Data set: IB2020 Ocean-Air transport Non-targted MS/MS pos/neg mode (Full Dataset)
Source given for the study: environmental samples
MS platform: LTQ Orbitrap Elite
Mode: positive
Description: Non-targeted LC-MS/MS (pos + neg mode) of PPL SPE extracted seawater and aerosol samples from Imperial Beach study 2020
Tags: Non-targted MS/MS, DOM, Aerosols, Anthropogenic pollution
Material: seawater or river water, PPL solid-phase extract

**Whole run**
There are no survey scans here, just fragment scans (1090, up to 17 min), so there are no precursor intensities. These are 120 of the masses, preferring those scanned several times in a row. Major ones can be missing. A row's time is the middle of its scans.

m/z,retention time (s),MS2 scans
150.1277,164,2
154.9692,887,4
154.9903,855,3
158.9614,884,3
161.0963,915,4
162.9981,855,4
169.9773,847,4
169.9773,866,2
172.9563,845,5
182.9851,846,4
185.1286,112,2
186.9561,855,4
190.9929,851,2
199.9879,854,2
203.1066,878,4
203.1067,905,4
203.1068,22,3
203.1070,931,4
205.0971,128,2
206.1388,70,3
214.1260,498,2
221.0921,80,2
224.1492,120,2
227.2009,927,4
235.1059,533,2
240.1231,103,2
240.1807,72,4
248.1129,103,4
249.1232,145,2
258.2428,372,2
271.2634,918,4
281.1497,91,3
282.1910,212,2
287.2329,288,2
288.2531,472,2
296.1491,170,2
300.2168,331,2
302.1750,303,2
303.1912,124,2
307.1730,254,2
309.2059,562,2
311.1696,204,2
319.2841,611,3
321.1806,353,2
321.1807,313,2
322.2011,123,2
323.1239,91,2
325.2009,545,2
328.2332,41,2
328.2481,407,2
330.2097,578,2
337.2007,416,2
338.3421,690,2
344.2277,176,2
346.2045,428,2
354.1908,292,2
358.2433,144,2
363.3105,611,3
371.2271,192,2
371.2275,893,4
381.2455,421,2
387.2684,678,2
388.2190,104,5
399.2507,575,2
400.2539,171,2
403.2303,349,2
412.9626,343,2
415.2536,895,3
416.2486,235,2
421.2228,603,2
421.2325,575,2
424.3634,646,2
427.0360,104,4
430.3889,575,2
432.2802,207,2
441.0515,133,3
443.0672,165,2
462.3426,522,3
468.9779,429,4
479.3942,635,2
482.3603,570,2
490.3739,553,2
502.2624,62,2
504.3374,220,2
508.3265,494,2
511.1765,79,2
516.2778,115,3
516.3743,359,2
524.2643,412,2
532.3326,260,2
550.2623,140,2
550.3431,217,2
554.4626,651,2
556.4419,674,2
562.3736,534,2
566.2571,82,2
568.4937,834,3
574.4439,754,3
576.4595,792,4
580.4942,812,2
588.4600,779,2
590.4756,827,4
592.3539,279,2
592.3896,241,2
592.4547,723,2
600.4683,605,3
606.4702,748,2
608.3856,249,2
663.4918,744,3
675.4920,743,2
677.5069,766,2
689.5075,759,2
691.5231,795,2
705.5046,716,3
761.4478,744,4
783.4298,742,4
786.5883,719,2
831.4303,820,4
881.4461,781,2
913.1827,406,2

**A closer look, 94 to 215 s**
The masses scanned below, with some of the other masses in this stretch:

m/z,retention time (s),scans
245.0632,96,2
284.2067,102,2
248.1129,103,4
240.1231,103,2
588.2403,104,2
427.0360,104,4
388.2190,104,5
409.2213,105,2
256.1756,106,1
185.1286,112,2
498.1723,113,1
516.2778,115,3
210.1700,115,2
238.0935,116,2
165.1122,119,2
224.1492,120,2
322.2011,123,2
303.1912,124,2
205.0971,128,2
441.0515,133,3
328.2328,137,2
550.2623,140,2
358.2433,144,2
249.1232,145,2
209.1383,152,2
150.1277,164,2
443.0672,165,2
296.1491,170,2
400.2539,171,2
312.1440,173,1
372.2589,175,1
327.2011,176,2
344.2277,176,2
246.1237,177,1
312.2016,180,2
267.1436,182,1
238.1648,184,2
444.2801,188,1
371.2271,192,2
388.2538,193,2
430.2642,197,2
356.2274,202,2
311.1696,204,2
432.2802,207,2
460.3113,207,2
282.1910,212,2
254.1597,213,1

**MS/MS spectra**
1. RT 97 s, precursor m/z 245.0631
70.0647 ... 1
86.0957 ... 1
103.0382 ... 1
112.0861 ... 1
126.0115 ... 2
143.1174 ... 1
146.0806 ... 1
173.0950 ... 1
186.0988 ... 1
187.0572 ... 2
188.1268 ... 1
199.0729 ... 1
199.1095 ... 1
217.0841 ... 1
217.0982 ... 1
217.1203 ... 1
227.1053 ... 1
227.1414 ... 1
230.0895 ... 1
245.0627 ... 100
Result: Fragments with one fitting formula: 103.0382 C4H7O3+, 70.0647 C4H8N+. Commonly read as 70.0647 (proline immonium), though other structures fit. No confident formula. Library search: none.

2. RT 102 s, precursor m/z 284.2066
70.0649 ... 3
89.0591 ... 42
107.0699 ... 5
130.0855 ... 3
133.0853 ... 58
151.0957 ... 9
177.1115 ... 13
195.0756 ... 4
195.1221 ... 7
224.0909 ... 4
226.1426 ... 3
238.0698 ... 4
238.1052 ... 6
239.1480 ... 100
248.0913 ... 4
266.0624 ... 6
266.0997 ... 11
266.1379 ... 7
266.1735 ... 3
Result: Likely formula C12H26O6 ([M+NH4]+, ion C12H30NO6+). Likely class: Organooxygen compounds.
Annotated peaks: 89.0591 = C4H9O2+; 107.0699 = C4H11O3+; 133.0853 = C6H13O3+; 151.0957 = C6H15O4+; 195.1221 = C8H19O5+ loss of C4H11NO; 239.1480 = C10H23O6+ loss of C2H7N
Ranked candidates for C12H26O6 [M+NH4]+: 0.50 3,6,9,12,15-Pentaoxaheptadecan-1-ol, CCOCCOCCOCCOCCOCCO; 0.50 none of these

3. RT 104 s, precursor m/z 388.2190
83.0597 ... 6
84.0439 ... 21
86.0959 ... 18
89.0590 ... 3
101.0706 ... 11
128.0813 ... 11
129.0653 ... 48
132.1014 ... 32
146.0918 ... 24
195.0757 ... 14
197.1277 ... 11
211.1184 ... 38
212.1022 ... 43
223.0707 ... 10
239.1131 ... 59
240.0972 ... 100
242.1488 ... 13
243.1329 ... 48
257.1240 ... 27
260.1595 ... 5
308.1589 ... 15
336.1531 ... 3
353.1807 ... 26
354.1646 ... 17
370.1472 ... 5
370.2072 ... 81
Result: Likely formula C16H29N5O6 ([M+H]+, ion C16H30N5O6+).
Annotated peaks: 83.0597 = C4H7N2+; 84.0439 = C4H6NO+; 86.0959 = C5H12N+; 101.0706 = C4H9N2O+; 128.0813 = C5H10N3O+; 129.0653 = C5H9N2O2+; 132.1014 = C6H14NO2+; 146.0918 = C5H12N3O2+; 195.0757 = C9H11N2O3+; 197.1277 = C10H17N2O2+; 211.1184 = C9H15N4O2+; 212.1022 = C9H14N3O3+; 239.1131 = C10H15N4O3+; 240.0972 = C10H14N3O4+; 242.1488 = C11H20N3O3+; 243.1329 = C11H19N2O4+; 257.1240 = C10H17N4O4+; 260.1595 = C11H22N3O4+; 308.1589 = C15H22N3O4+; 353.1807 = C16H25N4O5+ loss of H2O + NH3; 370.2072 = C16H28N5O5+ loss of H2O
Ranked candidates for C16H29N5O6 [M+H]+: 0.28 Gln-Gln-Leu, CC(C)CC(NC(=O)C(CCC(N)=O)NC(=O)C(N)CCC(N)=O)C(=O)O; 0.15 Gln-Gln-Ile, CCC(C)C(NC(=O)C(CCC(N)=O)NC(=O)C(N)CCC(N)=O)C(=O)O; 0.57 none of these

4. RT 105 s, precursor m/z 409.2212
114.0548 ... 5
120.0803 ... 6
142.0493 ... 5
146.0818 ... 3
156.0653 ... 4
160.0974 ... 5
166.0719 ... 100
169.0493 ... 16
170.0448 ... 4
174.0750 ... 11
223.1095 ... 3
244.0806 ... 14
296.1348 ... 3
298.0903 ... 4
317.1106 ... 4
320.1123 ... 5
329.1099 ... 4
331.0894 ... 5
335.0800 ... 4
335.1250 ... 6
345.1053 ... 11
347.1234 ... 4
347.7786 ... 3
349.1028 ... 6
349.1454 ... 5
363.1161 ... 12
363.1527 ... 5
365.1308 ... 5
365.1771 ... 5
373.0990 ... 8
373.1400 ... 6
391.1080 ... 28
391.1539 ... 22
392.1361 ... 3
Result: Fragments with one fitting formula: 166.0719 C6H8N5O+, 142.0493 C6H8NO3+, 120.0803 C8H10N+, 114.0548 C5H8NO2+. No confident formula. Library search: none.

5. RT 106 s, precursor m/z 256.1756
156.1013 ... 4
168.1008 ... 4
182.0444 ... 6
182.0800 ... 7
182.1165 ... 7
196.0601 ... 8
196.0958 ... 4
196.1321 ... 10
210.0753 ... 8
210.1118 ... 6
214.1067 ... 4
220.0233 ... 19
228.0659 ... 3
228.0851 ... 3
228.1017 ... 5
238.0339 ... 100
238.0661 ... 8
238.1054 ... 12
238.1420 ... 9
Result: Best ion formula, uncertain: C10H26NO6+. This ion alone may not settle the call.

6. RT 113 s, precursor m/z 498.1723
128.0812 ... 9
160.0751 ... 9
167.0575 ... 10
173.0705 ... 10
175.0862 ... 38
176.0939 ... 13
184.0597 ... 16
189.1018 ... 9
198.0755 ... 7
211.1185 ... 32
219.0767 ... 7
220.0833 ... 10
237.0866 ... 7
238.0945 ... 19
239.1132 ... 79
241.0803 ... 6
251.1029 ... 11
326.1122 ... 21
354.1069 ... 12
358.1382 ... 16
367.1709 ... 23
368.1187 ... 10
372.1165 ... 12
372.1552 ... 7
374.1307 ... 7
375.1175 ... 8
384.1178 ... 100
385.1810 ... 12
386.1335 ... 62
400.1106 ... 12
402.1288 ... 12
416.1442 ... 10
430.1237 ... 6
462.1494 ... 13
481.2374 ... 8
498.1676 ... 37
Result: Probably not a sample metabolite as such: calcium adduct ion, CaC17H34N2O12+.

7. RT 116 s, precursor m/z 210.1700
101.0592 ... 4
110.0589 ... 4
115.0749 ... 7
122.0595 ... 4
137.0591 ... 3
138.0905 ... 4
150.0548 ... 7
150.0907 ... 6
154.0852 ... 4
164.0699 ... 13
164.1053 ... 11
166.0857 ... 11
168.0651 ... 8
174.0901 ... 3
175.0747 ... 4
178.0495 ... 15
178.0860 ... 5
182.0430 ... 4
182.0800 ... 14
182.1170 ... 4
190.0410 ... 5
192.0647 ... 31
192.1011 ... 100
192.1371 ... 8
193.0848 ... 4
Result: Best ion formula, uncertain: C9H24NO4+. This ion alone may not settle the call.

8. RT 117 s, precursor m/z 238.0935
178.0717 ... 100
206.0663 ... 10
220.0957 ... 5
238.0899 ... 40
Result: Best ion formula, uncertain: C9H12N5O3+.
Annotated peaks: 178.0717 = C7H8N5O+ loss of C2H4O2; 206.0663 = C8H8N5O2+ loss of CH4O; 238.0899 = precursor
Ranked candidates for C9H11N5O3 [M+H]+: 0.14 COC(=O)C(C)Nc1nc2nc[nH]c2c(=O)[nH]1 (in silico); 0.86 none of these

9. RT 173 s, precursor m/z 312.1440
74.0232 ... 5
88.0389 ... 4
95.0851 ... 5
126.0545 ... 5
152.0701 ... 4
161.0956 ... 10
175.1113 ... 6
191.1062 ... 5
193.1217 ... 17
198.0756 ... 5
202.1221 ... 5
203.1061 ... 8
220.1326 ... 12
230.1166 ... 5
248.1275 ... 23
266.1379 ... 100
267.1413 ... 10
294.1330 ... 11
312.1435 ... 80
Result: C15H21NO6, seen as [M+H]+. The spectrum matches 3-Pyrrolidineacetic acid, 2-carboxy-4-[(1Z,3E,5R)-5-carboxy-1-methyl-1,3-hexadien-1-yl]-, (2S,3S,4S)-, CC(=CC=CC(C)C(=O)O)C1CNC(C(=O)O)C1CC(=O)O (MSI level 2). Compound class: Carboxylic acids and derivatives.
Annotated peaks: 74.0232 = C2H4NO2+; 88.0389 = C3H6NO2+; 95.0851 = C7H11+; 126.0545 = C6H8NO2+; 152.0701 = C8H10NO2+; 161.0956 = C11H13O+; 175.1113 = C12H15O+; 191.1062 = C12H15O2+; 193.1217 = C12H17O2+; 198.0756 = C9H12NO4+; 202.1221 = C13H16NO+; 203.1061 = C13H15O2+; 220.1326 = C13H18NO2+ loss of C2H4O4; 230.1166 = C14H16NO2+; 248.1275 = C14H18NO3+ loss of CH2O2 + H2O; 266.1379 = C14H20NO4+ loss of CH2O2; 294.1330 = C15H20NO5+ loss of H2O; 312.1435 = precursor

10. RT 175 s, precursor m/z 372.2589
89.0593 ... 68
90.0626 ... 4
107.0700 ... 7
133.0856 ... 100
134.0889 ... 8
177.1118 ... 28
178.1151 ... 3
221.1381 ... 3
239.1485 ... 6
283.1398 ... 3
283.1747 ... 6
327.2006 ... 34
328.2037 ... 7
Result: Likely formula C16H34O8 ([M+NH4]+, ion C16H38NO8+). Likely class: Organooxygen compounds.
Annotated peaks: 89.0593 = C4H9O2+; 107.0700 = C4H11O3+; 133.0856 = C6H13O3+; 177.1118 = C8H17O4+; 239.1485 = C10H23O6+; 283.1747 = C12H27O7+ loss of C4H11NO; 327.2006 = C14H31O8+ loss of C2H7N

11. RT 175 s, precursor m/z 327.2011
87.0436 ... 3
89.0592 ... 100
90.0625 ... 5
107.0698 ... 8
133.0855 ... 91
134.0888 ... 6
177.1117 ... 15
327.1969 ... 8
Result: Ion formula C14H31O8+; adduct and structure open.
Annotated peaks: 89.0592 = C4H9O2+; 107.0698 = C4H11O3+; 133.0855 = C6H13O3+; 177.1117 = C8H17O4+; 327.1969 = precursor

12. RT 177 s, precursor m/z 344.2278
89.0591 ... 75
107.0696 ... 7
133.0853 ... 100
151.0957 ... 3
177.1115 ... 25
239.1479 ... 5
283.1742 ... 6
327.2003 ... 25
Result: C14H30O8, seen as [M+NH4]+; assigned to heptaethylene glycol, OCCOCCOCCOCCOCCOCCOCCO. Likely class: Organooxygen compounds.
Annotated peaks: 89.0591 = C4H9O2+; 107.0696 = C4H11O3+; 133.0853 = C6H13O3+; 177.1115 = C8H17O4+; 239.1479 = C10H23O6+; 283.1742 = C12H27O7+ loss of C2H7NO; 327.2003 = C14H31O8+ loss of NH3
Ranked candidates for C14H30O8 [M+NH4]+: 0.96 heptaethylene glycol, OCCOCCOCCOCCOCCOCCOCCO; 0.04 none of these

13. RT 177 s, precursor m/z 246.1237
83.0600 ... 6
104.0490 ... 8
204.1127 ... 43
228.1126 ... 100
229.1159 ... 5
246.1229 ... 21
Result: Level 2: 4-Acetamidoantipyrine | C13H15N3O2 | [M+H]+ | CC(=O)Nc1c(C)n(C)n(-c2ccccc2)c1=O. Class: Organoheterocyclic compounds > Azoles.
Annotated peaks: 83.0600 = C4H7N2+; 104.0490 = C7H6N+; 204.1127 = C11H14N3O+ loss of C2H2O; 228.1126 = C13H14N3O+ loss of H2O; 246.1229 = precursor

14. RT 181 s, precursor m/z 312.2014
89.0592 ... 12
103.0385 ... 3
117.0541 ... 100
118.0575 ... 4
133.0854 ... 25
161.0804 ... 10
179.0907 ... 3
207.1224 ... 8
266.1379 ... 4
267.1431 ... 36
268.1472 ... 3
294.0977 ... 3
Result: Likely formula C13H26O7 ([M+NH4]+, ion C13H30NO7+).
Annotated peaks: 89.0592 = C4H9O2+; 117.0541 = C5H9O3+; 133.0854 = C6H13O3+; 161.0804 = C7H13O4+; 207.1224 = C9H19O5+; 267.1431 = C11H23O7+ loss of C2H7N
Ranked candidates for C13H26O7 [M+NH4]+: 0.08 CCOCCOCCOCCOCCOCC(=O)OC; 0.07 CCOC(=O)CCOCCOCCOCCOCCO; 0.85 none of these

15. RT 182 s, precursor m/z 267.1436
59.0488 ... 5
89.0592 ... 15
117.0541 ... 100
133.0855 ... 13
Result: Ion formula C11H23O7+; adduct and structure open. Likely class: Carboxylic acids and derivatives.
Annotated peaks: 59.0488 = C3H7O+; 89.0592 = C4H9O2+; 117.0541 = C5H9O3+; 133.0855 = C6H13O3+

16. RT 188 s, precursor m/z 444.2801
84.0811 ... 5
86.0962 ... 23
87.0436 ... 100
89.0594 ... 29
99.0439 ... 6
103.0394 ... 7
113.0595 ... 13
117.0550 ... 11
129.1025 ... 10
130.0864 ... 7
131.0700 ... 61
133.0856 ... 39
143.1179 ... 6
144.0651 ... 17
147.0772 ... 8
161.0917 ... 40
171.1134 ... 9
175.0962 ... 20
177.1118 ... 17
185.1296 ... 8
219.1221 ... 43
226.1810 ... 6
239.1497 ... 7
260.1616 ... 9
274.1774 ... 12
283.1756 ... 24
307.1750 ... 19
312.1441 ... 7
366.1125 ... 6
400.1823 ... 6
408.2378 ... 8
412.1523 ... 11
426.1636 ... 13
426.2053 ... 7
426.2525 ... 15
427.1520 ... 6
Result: Ion formula C19H42NO10+; adduct and structure open.
Annotated peaks: 87.0436 = C4H7O2+; 89.0594 = C4H9O2+; 99.0439 = C5H7O2+; 103.0394 = C4H7O3+; 113.0595 = C6H9O2+; 117.0550 = C5H9O3+; 131.0700 = C6H11O3+; 133.0856 = C6H13O3+; 175.0962 = C8H15O4+; 177.1118 = C8H17O4+; 219.1221 = C10H19O5+

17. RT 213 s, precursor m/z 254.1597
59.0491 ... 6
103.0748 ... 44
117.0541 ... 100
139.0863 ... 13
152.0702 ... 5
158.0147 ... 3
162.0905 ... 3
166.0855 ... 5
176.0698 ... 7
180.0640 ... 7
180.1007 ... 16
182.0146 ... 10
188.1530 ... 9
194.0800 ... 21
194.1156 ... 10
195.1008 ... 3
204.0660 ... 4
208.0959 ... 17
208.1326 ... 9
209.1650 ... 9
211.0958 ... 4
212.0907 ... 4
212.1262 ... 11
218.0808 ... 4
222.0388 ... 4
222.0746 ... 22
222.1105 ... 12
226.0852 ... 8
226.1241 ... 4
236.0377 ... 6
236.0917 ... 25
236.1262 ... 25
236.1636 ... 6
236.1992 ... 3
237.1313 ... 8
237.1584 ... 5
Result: Likely formula C10H20O6 ([M+NH4]+, ion C10H24NO6+).

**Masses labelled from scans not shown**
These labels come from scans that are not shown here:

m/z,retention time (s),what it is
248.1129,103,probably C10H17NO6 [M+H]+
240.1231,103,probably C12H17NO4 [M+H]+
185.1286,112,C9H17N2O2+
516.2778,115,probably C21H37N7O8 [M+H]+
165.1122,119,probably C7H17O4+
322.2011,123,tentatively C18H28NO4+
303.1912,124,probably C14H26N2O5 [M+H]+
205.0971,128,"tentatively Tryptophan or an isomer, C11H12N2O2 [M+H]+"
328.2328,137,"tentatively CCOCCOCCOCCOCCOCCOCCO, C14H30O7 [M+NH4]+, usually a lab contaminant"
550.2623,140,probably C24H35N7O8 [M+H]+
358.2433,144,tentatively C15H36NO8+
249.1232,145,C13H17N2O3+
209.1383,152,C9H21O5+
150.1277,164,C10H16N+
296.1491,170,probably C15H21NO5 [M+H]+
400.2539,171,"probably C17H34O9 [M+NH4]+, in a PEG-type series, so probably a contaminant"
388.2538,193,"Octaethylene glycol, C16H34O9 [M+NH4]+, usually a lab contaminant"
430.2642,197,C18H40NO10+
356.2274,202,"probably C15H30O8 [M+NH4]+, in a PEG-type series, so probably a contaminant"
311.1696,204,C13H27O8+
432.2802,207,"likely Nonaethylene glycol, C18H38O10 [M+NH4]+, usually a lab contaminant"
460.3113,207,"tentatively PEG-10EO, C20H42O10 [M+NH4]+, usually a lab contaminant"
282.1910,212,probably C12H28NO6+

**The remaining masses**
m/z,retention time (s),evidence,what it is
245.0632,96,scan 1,no label
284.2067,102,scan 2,probably C12H26O6 [M+NH4]+
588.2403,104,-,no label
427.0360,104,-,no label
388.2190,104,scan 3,probably C16H29N5O6 [M+H]+
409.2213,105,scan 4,no label
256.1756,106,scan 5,tentatively C10H26NO6+
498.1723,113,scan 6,probably a calcium adduct ion
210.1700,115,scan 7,tentatively C9H24NO4+
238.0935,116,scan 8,tentatively C9H12N5O3+
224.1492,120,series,"probably an ethoxylated polymer, in a series with steps of C2H4O"
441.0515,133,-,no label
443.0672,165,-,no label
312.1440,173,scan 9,"putatively 3-Pyrrolidineacetic acid, 2-carboxy-4-[(1Z,3E,5R)-5-carboxy-1-methyl-1,3-hexadien-1-yl]-, (2S,3S,4S)-, C15H21NO6 [M+H]+"
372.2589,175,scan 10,"probably C16H34O8 [M+NH4]+, in a PEG-type series, so probably a contaminant"
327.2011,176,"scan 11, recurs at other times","C14H31O8+ (perhaps background, or a peak's tail)"
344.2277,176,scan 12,"heptaethylene glycol, C14H30O8 [M+NH4]+, usually a lab contaminant"
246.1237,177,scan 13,"putatively 4-Acetamidoantipyrine, C13H15N3O2 [M+H]+"
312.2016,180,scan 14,"probably C13H26O7 [M+NH4]+, in a PEG-type series, so probably a contaminant"
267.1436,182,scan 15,C11H23O7+
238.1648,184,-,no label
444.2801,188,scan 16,"C19H42NO10+, in a PEG-type series, so probably a contaminant"
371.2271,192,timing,"probably [M+H]+ of the molecule that gives 388.2538 (Octaethylene glycol), usually a lab contaminant"
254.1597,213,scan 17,probably C10H20O6 [M+NH4]+

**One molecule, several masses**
- At 193 s, 2 masses probably come from one molecule, Octaethylene glycol (C16H34O9), usually a lab contaminant: 388.2538 [M+NH4]+ and 371.2271 [M+H]+.